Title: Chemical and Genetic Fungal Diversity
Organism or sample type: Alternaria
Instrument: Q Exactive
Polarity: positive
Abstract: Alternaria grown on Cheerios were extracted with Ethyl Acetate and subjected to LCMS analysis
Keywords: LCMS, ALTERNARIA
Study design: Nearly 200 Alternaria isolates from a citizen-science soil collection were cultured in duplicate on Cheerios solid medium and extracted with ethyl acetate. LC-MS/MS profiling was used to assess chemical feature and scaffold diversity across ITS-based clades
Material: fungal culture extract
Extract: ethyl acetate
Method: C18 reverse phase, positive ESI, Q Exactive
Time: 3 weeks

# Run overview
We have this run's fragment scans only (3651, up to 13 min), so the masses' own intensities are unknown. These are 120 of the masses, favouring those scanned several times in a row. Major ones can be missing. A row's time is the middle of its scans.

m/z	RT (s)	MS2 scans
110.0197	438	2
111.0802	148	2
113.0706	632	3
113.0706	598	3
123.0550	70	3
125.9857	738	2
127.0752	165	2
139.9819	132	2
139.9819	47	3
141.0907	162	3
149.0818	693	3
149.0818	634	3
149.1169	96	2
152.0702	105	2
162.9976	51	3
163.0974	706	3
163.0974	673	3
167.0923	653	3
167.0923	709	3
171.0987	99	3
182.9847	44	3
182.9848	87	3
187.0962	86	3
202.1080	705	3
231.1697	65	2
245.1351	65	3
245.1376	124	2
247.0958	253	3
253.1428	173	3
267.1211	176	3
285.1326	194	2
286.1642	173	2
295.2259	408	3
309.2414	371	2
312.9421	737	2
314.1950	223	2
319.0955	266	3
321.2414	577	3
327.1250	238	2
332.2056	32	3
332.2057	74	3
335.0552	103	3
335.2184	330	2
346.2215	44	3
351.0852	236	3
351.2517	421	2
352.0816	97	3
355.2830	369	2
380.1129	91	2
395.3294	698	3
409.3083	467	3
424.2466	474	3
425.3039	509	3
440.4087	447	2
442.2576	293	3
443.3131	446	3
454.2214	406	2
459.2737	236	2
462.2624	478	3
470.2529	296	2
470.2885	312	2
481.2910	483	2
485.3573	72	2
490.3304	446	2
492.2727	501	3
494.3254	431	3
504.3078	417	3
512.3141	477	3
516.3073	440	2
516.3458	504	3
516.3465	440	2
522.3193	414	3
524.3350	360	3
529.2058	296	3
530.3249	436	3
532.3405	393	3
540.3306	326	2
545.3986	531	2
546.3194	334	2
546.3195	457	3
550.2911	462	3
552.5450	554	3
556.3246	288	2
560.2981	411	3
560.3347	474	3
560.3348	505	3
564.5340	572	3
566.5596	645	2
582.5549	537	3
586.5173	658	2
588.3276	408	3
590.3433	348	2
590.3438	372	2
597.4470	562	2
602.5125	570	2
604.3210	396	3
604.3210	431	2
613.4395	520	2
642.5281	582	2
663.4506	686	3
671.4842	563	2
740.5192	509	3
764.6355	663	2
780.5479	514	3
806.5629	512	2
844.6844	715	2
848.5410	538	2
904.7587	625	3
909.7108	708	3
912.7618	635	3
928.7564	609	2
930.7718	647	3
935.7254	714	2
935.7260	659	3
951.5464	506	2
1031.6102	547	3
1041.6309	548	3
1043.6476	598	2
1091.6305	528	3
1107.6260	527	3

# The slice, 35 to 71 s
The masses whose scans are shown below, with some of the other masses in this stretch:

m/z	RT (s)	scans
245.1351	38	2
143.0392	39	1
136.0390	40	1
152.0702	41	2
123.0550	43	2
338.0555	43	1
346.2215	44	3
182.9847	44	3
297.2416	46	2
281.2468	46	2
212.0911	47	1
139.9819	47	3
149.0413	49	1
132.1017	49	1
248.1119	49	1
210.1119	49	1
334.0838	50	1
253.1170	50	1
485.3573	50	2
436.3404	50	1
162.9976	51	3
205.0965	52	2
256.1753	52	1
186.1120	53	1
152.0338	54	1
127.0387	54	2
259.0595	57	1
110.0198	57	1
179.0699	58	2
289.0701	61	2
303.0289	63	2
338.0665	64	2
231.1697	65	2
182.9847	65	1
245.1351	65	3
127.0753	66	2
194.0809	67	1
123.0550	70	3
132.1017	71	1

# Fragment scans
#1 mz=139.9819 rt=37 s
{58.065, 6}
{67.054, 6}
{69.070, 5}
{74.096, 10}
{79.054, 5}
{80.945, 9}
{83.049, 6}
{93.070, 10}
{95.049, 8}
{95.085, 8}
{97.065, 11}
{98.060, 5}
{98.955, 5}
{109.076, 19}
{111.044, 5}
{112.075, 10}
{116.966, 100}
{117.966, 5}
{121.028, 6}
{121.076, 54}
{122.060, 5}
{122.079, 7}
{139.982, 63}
No annotation.

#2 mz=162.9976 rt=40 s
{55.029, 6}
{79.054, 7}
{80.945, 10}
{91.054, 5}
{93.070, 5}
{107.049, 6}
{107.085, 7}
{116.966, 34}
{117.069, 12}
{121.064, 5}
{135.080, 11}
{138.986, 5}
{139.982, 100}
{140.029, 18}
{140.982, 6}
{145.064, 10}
Likely inorganic or metal-containing ion. A better scan would help confirm this.

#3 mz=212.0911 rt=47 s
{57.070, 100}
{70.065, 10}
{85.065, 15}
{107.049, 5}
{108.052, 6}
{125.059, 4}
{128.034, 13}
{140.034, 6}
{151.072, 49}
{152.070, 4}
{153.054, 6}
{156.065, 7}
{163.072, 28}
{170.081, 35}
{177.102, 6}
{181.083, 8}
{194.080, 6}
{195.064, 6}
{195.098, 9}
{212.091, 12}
The ion is C10H14NO4+.
Peak assignments:
- 57.070 = C4H9+ (loss of C6H5NO4)
- 70.065 = C4H8N+ (loss of C6H6O4)
- 85.065 = C5H9O+ (loss of C5H5NO3)
- 107.049 = C7H7O+ (loss of C3H7NO3)
- 125.059 = C7H9O2+ (loss of C3H5NO2)
- 128.034 = C5H6NO3+ (loss of C5H8O)
- 140.034 = C6H6NO3+ (loss of C4H8O)
- 152.070 = C8H10NO2+ (loss of C2H4O2)
- 153.054 = C8H9O3+ (loss of C2H5NO)
- 156.065 = C7H10NO3+ (loss of C3H4O)
- 170.081 = C8H12NO3+ (loss of C2H2O)
- 194.080 = C10H12NO3+ (loss of H2O)
- 195.064 = C10H11O4+ (loss of NH3)
- 212.091 = C10H14NO4+ precursor

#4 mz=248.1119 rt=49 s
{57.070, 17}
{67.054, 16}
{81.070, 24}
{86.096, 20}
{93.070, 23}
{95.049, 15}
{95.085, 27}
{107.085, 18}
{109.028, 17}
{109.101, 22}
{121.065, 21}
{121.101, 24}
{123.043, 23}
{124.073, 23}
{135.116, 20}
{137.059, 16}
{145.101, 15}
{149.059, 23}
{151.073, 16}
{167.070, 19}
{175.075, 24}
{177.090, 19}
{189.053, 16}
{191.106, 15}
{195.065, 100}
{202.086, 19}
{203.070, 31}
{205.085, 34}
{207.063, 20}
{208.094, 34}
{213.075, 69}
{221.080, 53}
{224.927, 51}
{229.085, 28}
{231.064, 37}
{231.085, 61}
The ion is C10H18NO6+.
Peak assignments:
- 57.070 = C4H9+ (loss of C6H9NO6)
- 67.054 = C5H7+ (loss of C5H11NO6)
- 81.070 = C6H9+ (loss of C4H9NO6)
- 86.096 = C5H12N+ (loss of C5H6O6)
- 93.070 = C7H9+ (loss of C3H9NO6)
- 95.049 = C6H7O+ (loss of C4H11NO5)
- 95.085 = C7H11+ (loss of C3H7NO6)
- 107.085 = C8H11+ (loss of C2H7NO6)
- 109.028 = C6H5O2+
- 109.101 = C8H13+ (loss of C2H5NO6)
- 121.065 = C8H9O+
- 123.043 = C7H7O2+
- 137.059 = C8H9O2+
- 149.059 = C9H9O2+
- 167.070 = C9H11O3+
- 195.065 = C10H11O4+ (loss of 2 H2O + NH3)
- 213.075 = C10H13O5+ (loss of H2O + NH3)
- 231.085 = C10H15O6+ (loss of NH3)

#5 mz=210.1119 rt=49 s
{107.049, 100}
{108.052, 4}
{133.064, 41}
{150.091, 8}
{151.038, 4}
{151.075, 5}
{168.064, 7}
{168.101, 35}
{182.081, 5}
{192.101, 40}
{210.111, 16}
Likely formula C11H15NO3 ([M+H]+, ion C11H16NO3+).
Peak assignments:
- 107.049 = C7H7O+ (loss of C4H9NO2)
- 133.064 = C9H9O+ (loss of C2H7NO2)
- 150.091 = C9H12NO+ (loss of C2H4O2)
- 151.038 = C8H7O3+ (loss of C3H9N)
- 151.075 = C9H11O2+ (loss of C2H5NO)
- 168.064 = C8H10NO3+ (loss of C3H6)
- 168.101 = C9H14NO2+ (loss of C2H2O)
- 182.081 = C9H12NO3+ (loss of C2H4)
- 192.101 = C11H14NO2+ (loss of H2O)
- 210.111 = C11H16NO3+ precursor

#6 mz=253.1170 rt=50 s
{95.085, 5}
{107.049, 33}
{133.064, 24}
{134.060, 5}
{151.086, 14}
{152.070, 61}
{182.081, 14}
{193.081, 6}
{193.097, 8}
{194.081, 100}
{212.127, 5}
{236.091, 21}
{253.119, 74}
Likely formula C12H16N2O4 ([M+H]+, ion C12H17N2O4+).
Structure candidates for C12H16N2O4 [M+H]+, most likely first:
- 9% CC(=O)NCc1c(COC(C)=O)cnc(C)c1O (in silico)
- 4% N-[[3-(acetamidomethoxy)phenoxy]methyl]acetamide, CC(=O)NCOc1cccc(OCNC(C)=O)c1
- 3% COC(=O)C1(NC(C)=O)CC(C)C(C)=C(C#N)O1
- 84% something else
Peak assignments:
- 95.085 = C7H11+ (loss of C5H6N2O4)
- 107.049 = C7H7O+ (loss of C5H10N2O3)
- 133.064 = C9H9O+ (loss of C3H8N2O3)
- 134.060 = C8H8NO+ (loss of C4H9NO3)
- 151.086 = C8H11N2O+ (loss of C4H6O3)
- 152.070 = C8H10NO2+ (loss of C4H7NO2)
- 182.081 = C9H12NO3+ (loss of C3H5NO)
- 193.097 = C10H13N2O2+ (loss of C2H4O2)
- 194.081 = C10H12NO3+ (loss of C2H5NO)
- 236.091 = C12H14NO4+ (loss of NH3)
- 253.119 = C12H17N2O4+ precursor

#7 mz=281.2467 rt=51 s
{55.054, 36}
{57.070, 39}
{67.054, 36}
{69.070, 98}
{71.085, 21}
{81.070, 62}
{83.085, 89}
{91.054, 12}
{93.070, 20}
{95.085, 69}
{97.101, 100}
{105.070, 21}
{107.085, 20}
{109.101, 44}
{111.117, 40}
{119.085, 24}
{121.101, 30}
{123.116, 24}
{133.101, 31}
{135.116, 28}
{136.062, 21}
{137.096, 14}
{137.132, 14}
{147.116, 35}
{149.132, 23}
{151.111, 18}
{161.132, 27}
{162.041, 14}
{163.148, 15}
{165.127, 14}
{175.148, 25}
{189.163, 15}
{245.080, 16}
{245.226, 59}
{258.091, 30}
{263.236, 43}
The ion is C18H33O2+. Class: Fatty Acyls.
Peak assignments:
- 55.054 = C4H7+
- 57.070 = C4H9+
- 67.054 = C5H7+
- 69.070 = C5H9+
- 71.085 = C5H11+
- 81.070 = C6H9+
- 83.085 = C6H11+ (loss of C12H22O2)
- 91.054 = C7H7+
- 93.070 = C7H9+ (loss of C11H24O2)
- 95.085 = C7H11+ (loss of C11H22O2)
- 97.101 = C7H13+ (loss of C11H20O2)
- 105.070 = C8H9+
- 107.085 = C8H11+ (loss of C10H22O2)
- 109.101 = C8H13+ (loss of C10H20O2)
- 111.117 = C8H15+ (loss of C10H18O2)
- 119.085 = C9H11+
- 123.116 = C9H15+ (loss of C9H18O2)
- 135.116 = C10H15+ (loss of C8H18O2)
- 137.096 = C9H13O+ (loss of C9H20O)
- 137.132 = C10H17+ (loss of C8H16O2)
- 149.132 = C11H17+ (loss of C7H16O2)
- 151.111 = C10H15O+ (loss of C8H18O)
- 163.148 = C12H19+ (loss of C6H14O2)
- 165.127 = C11H17O+ (loss of C7H16O)
- 245.226 = C18H29+ (loss of 2 H2O)
- 263.236 = C18H31O+ (loss of H2O)

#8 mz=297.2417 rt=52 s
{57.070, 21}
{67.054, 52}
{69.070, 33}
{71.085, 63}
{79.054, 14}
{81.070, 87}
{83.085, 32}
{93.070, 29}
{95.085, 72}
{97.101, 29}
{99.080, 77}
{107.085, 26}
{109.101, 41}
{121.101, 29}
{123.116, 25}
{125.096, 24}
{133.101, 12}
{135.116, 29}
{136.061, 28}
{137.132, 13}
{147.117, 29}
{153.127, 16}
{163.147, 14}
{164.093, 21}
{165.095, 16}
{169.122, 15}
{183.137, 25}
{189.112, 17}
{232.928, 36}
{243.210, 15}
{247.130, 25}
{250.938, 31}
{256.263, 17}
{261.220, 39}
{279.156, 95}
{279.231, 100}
The ion is C18H33O3+.
Peak assignments:
- 57.070 = C4H9+
- 67.054 = C5H7+
- 69.070 = C5H9+
- 71.085 = C5H11+
- 79.054 = C6H7+
- 81.070 = C6H9+
- 83.085 = C6H11+
- 93.070 = C7H9+
- 95.085 = C7H11+
- 97.101 = C7H13+
- 99.080 = C6H11O+ (loss of C12H22O2)
- 107.085 = C8H11+ (loss of C10H22O3)
- 109.101 = C8H13+ (loss of C10H20O3)
- 123.116 = C9H15+ (loss of C9H18O3)
- 125.096 = C8H13O+ (loss of C10H20O2)
- 135.116 = C10H15+ (loss of C8H18O3)
- 137.132 = C10H17+ (loss of C8H16O3)
- 153.127 = C10H17O+ (loss of C8H16O2)
- 163.147 = C12H19+ (loss of C6H14O3)
- 169.122 = C10H17O2+ (loss of C8H16O)
- 183.137 = C11H19O2+ (loss of C7H14O)
- 243.210 = C18H27+ (loss of 3 H2O)
- 261.220 = C18H29O+ (loss of 2 H2O)
- 279.231 = C18H31O2+ (loss of H2O)

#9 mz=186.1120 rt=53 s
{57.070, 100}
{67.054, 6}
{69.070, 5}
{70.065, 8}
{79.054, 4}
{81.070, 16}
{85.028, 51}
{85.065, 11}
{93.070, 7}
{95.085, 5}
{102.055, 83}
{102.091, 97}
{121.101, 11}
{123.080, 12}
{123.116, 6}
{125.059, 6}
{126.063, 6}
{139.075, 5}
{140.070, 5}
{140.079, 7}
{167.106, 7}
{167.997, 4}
The ion is C9H16NO3+.
Peak assignments:
- 57.070 = C4H9+ (loss of C5H7NO3)
- 67.054 = C5H7+ (loss of C4H9NO3)
- 69.070 = C5H9+ (loss of C4H7NO3)
- 70.065 = C4H8N+ (loss of C5H8O3)
- 79.054 = C6H7+ (loss of C3H9NO3)
- 81.070 = C6H9+ (loss of C3H7NO3)
- 85.028 = C4H5O2+ (loss of C5H11NO)
- 85.065 = C5H9O+ (loss of C4H7NO2)
- 93.070 = C7H9+ (loss of C2H7NO3)
- 95.085 = C7H11+ (loss of C2H5NO3)
- 102.055 = C4H8NO2+ (loss of C5H8O)
- 102.091 = C5H12NO+ (loss of C4H4O2)
- 123.080 = C8H11O+ (loss of CH5NO2)
- 125.059 = C7H9O2+ (loss of C2H7NO)
- 139.075 = C8H11O2+ (loss of CH5NO)
- 140.070 = C7H10NO2+ (loss of C2H6O)

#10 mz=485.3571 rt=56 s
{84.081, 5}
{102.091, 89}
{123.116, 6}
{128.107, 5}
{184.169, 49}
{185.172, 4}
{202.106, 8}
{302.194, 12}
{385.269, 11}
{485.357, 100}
Likely formula C26H48N2O6 ([M+H]+, ion C26H49N2O6+). Class: Piperidines.
Structure candidates for C26H48N2O6 [M+H]+, most likely first:
- 49% CC1(C)CC(OC(=O)CCC(=O)OC2CC(C)(C)N(CCO)C(C)(C)C2)CC(C)(C)N1CCO
- 5% CCON1C(C)(C)CC(OC(=O)CCC(=O)OC2CC(C)(C)N(OCC)C(C)(C)C2)CC1(C)C
- 46% something else
Peak assignments:
- 84.081 = C5H10N+
- 102.091 = C5H12NO+
- 123.116 = C9H15+
- 128.107 = C7H14NO+
- 184.169 = C11H22NO+
- 202.106 = C9H16NO4+
- 302.194 = C15H28NO5+ (loss of C11H21NO)
- 385.269 = C20H37N2O5+ (loss of C6H12O)
- 485.357 = C26H49N2O6+ precursor

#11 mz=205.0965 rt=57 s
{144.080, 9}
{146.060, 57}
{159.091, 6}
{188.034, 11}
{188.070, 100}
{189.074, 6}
Tryptophan, C11H12N2O2, [M+H]+, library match (level 2). SMILES NC(Cc1c[nH]c2ccccc12)C(=O)O Could also be O=C(O)CNCc1c[nH]c2ccccc12.
Peak assignments:
- 144.080 = C10H10N+ (loss of CH3NO2)
- 146.060 = C9H8NO+ (loss of C2H5NO)
- 159.091 = C10H11N2+ (loss of CH2O2)
- 188.070 = C11H10NO2+ (loss of NH3)

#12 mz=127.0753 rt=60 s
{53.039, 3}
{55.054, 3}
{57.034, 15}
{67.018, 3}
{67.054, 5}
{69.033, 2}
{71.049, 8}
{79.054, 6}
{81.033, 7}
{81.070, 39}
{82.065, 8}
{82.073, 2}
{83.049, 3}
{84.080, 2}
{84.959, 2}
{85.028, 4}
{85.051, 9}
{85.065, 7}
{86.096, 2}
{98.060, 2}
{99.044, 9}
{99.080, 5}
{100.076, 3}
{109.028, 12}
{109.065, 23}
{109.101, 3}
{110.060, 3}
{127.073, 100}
The ion is C7H11O2+.
Peak assignments:
- 53.039 = C4H5+ (loss of C3H6O2)
- 55.054 = C4H7+ (loss of C3H4O2)
- 57.034 = C3H5O+ (loss of C4H6O)
- 67.018 = C4H3O+ (loss of C3H8O)
- 67.054 = C5H7+ (loss of C2H4O2)
- 69.033 = C4H5O+ (loss of C3H6O)
- 71.049 = C4H7O+ (loss of C3H4O)
- 79.054 = C6H7+ (loss of CH4O2)
- 81.033 = C5H5O+ (loss of C2H6O)
- 81.070 = C6H9+ (loss of CH2O2)
- 83.049 = C5H7O+ (loss of C2H4O)
- 85.028 = C4H5O2+ (loss of C3H6)
- 85.065 = C5H9O+ (loss of C2H2O)
- 99.044 = C5H7O2+ (loss of C2H4)
- 99.080 = C6H11O+ (loss of CO)
- 109.065 = C7H9O+ (loss of H2O)

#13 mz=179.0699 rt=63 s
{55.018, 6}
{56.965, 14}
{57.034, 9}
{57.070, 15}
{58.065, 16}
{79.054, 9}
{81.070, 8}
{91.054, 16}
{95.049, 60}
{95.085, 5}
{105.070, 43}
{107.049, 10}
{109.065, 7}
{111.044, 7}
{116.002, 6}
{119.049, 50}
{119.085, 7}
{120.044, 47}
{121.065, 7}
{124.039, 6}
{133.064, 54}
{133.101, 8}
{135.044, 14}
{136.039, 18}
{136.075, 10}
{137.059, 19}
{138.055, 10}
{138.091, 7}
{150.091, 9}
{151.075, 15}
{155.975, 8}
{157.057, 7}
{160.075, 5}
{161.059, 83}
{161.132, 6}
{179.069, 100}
Likely formula C10H10O3 ([M+H]+, ion C10H11O3+).
Peak assignments:
- 55.018 = C3H3O+ (loss of C7H8O2)
- 57.034 = C3H5O+ (loss of C7H6O2)
- 79.054 = C6H7+ (loss of C4H4O3)
- 81.070 = C6H9+ (loss of C4H2O3)
- 91.054 = C7H7+ (loss of C3H4O3)
- 95.049 = C6H7O+ (loss of C4H4O2)
- 95.085 = C7H11+ (loss of C3O3)
- 105.070 = C8H9+ (loss of C2H2O3)
- 107.049 = C7H7O+ (loss of C3H4O2)
- 109.065 = C7H9O+ (loss of C3H2O2)
- 111.044 = C6H7O2+ (loss of C4H4O)
- 119.049 = C8H7O+ (loss of C2H4O2)
- 121.065 = C8H9O+ (loss of C2H2O2)
- 133.064 = C9H9O+ (loss of CH2O2)
- 135.044 = C8H7O2+ (loss of C2H4O)
- 137.059 = C8H9O2+ (loss of C2H2O)
- 151.075 = C9H11O2+ (loss of CO)
- 161.059 = C10H9O2+ (loss of H2O)
- 179.069 = C10H11O3+ precursor

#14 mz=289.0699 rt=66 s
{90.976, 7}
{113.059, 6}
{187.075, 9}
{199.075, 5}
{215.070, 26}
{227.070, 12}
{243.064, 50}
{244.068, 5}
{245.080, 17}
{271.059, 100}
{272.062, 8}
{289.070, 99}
Likely formula C15H12O6 ([M+H]+, ion C15H13O6+).
Structure candidates for C15H12O6 [M+H]+, most likely first:
- 30% Dehydroaltenusin, COc1cc(O)c2c(c1)C1=CC(=O)C(O)=CC1(C)OC2=O
- 12% COc1cc(O)c2c(c1)C1(C=C(O)C(=O)C=C1C)OC2=O
- 7% Alterlactone, COc1cc(O)c2c(c1)-c1cc(O)c(O)cc1COC2=O
- 3% COc1cc(O)c2c(c1)C(=O)C1=C(C(=O)OC(C)C1)C2=O
- 48% something else
Peak assignments:
- 187.075 = C12H11O2+ (loss of C3H2O4)
- 199.075 = C13H11O2+ (loss of C2H2O4)
- 215.070 = C13H11O3+ (loss of C2H2O3)
- 227.070 = C14H11O3+ (loss of CH2O3)
- 243.064 = C14H11O4+ (loss of CH2O2)
- 245.080 = C14H13O4+ (loss of CO2)
- 271.059 = C15H11O5+ (loss of H2O)
- 289.070 = C15H13O6+ precursor

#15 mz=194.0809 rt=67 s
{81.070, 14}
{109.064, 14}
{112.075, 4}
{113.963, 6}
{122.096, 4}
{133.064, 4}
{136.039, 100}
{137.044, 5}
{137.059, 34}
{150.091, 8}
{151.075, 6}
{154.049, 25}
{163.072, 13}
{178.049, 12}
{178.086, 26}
The ion is C10H12NO3+.
Peak assignments:
- 81.070 = C6H9+ (loss of C4H3NO3)
- 109.064 = C7H9O+ (loss of C3H3NO2)
- 112.075 = C6H10NO+ (loss of C4H2O2)
- 122.096 = C8H12N+ (loss of C2O3)
- 133.064 = C9H9O+ (loss of CH3NO2)
- 136.039 = C7H6NO2+ (loss of C3H6O)
- 137.059 = C8H9O2+ (loss of C2H3NO)
- 150.091 = C9H12NO+ (loss of CO2)
- 151.075 = C9H11O2+ (loss of HNCO)
- 154.049 = C7H8NO3+ (loss of C3H4)
- 178.049 = C9H8NO3+ (loss of CH4)

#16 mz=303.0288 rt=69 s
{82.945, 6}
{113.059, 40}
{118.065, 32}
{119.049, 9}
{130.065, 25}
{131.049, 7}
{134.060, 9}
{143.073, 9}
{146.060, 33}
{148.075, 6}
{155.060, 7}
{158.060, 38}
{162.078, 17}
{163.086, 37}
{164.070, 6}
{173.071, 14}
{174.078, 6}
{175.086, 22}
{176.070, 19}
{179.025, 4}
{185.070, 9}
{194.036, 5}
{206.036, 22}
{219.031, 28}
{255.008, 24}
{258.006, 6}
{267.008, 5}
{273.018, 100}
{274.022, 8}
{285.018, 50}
Likely formula C12H12Cl2N2O3 ([M+H]+, ion C12H13Cl2N2O3+).
Peak assignments:
- 82.945 = CHCl2+
- 113.059 = C6H9O2+ (loss of C6H4Cl2N2O)
- 118.065 = C8H8N+ (loss of C4H5Cl2NO3)
- 119.049 = C8H7O+ (loss of C4H6Cl2N2O2)
- 130.065 = C9H8N+ (loss of C3H5Cl2NO3)
- 131.049 = C9H7O+ (loss of C3H6Cl2N2O2)
- 134.060 = C8H8NO+ (loss of C4H5Cl2NO2)
- 146.060 = C9H8NO+ (loss of C3H5Cl2NO2)
- 148.075 = C9H10NO+ (loss of C3H3Cl2NO2)
- 155.060 = C10H7N2+
- 158.060 = C10H8NO+ (loss of C2H5Cl2NO2)
- 162.078 = C9H10N2O+•
- 163.086 = C9H11N2O+ (loss of C3H2Cl2O2)
- 164.070 = C9H10NO2+ (loss of C3H3Cl2NO)
- 173.071 = C10H9N2O+ (loss of C2H4Cl2O2)
- 175.086 = C10H11N2O+ (loss of C2H2Cl2O2)
- 176.070 = C10H10NO2+ (loss of C2H3Cl2NO)
- 179.025 = C10H8ClO+ (loss of C2H5ClN2O2)
- 185.070 = C11H9N2O+
- 194.036 = C10H9ClNO+ (loss of C2H4ClNO2)
- 206.036 = C11H9ClNO+ (loss of CH4ClNO2)
- 219.031 = C11H8ClN2O+
- 255.008 = C11H9Cl2N2O+ (loss of CH4O2)
- 267.008 = C12H9Cl2N2O+ (loss of 2 H2O)
- 273.018 = C11H11Cl2N2O2+ (loss of CH2O)
- 285.018 = C12H11Cl2N2O2+ (loss of H2O)

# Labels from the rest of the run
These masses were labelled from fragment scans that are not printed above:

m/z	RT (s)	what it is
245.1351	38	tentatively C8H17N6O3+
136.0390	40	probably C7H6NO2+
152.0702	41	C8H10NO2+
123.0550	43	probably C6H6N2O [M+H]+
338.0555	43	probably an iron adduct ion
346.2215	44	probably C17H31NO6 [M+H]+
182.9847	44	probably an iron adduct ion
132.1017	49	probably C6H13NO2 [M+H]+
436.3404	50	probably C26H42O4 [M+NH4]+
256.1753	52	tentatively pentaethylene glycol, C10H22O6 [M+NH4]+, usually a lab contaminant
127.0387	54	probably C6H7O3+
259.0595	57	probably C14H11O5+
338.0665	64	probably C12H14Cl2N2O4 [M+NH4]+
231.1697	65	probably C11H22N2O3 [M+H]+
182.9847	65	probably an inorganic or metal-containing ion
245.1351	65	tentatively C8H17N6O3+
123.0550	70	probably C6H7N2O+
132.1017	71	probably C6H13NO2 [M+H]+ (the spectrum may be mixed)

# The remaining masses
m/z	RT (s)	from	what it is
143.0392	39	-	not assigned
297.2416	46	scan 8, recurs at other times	C18H33O3+ (perhaps background, or a peak's tail)
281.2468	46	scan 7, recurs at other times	C18H33O2+ (perhaps background, or a peak's tail)
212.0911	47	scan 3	C10H14NO4+
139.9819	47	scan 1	not assigned
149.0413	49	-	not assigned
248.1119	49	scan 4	C10H18NO6+
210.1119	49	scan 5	probably C11H15NO3 [M+H]+
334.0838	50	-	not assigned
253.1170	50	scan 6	probably C12H16N2O4 [M+H]+
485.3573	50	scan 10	probably C26H48N2O6 [M+H]+
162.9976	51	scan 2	probably an inorganic or metal-containing ion
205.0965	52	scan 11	putatively Tryptophan or an isomer, C11H12N2O2 [M+H]+
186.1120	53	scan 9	C9H16NO3+
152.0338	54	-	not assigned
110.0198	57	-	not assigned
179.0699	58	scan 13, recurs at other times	probably C10H10O3 [M+H]+ (perhaps background, or a peak's tail)
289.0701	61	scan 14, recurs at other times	probably C15H12O6 [M+H]+ (perhaps background, or a peak's tail)
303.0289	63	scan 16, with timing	probably [M+H-H2O]+ of the molecule that gives 338.0665 (C12H14Cl2N2O4)
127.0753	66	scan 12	C7H11O2+
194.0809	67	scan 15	C10H12NO3+

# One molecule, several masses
- At 64 s, 2 masses probably come from one molecule, C12H14Cl2N2O4: 338.0665 [M+NH4]+ and 303.0289 [M+H-H2O]+.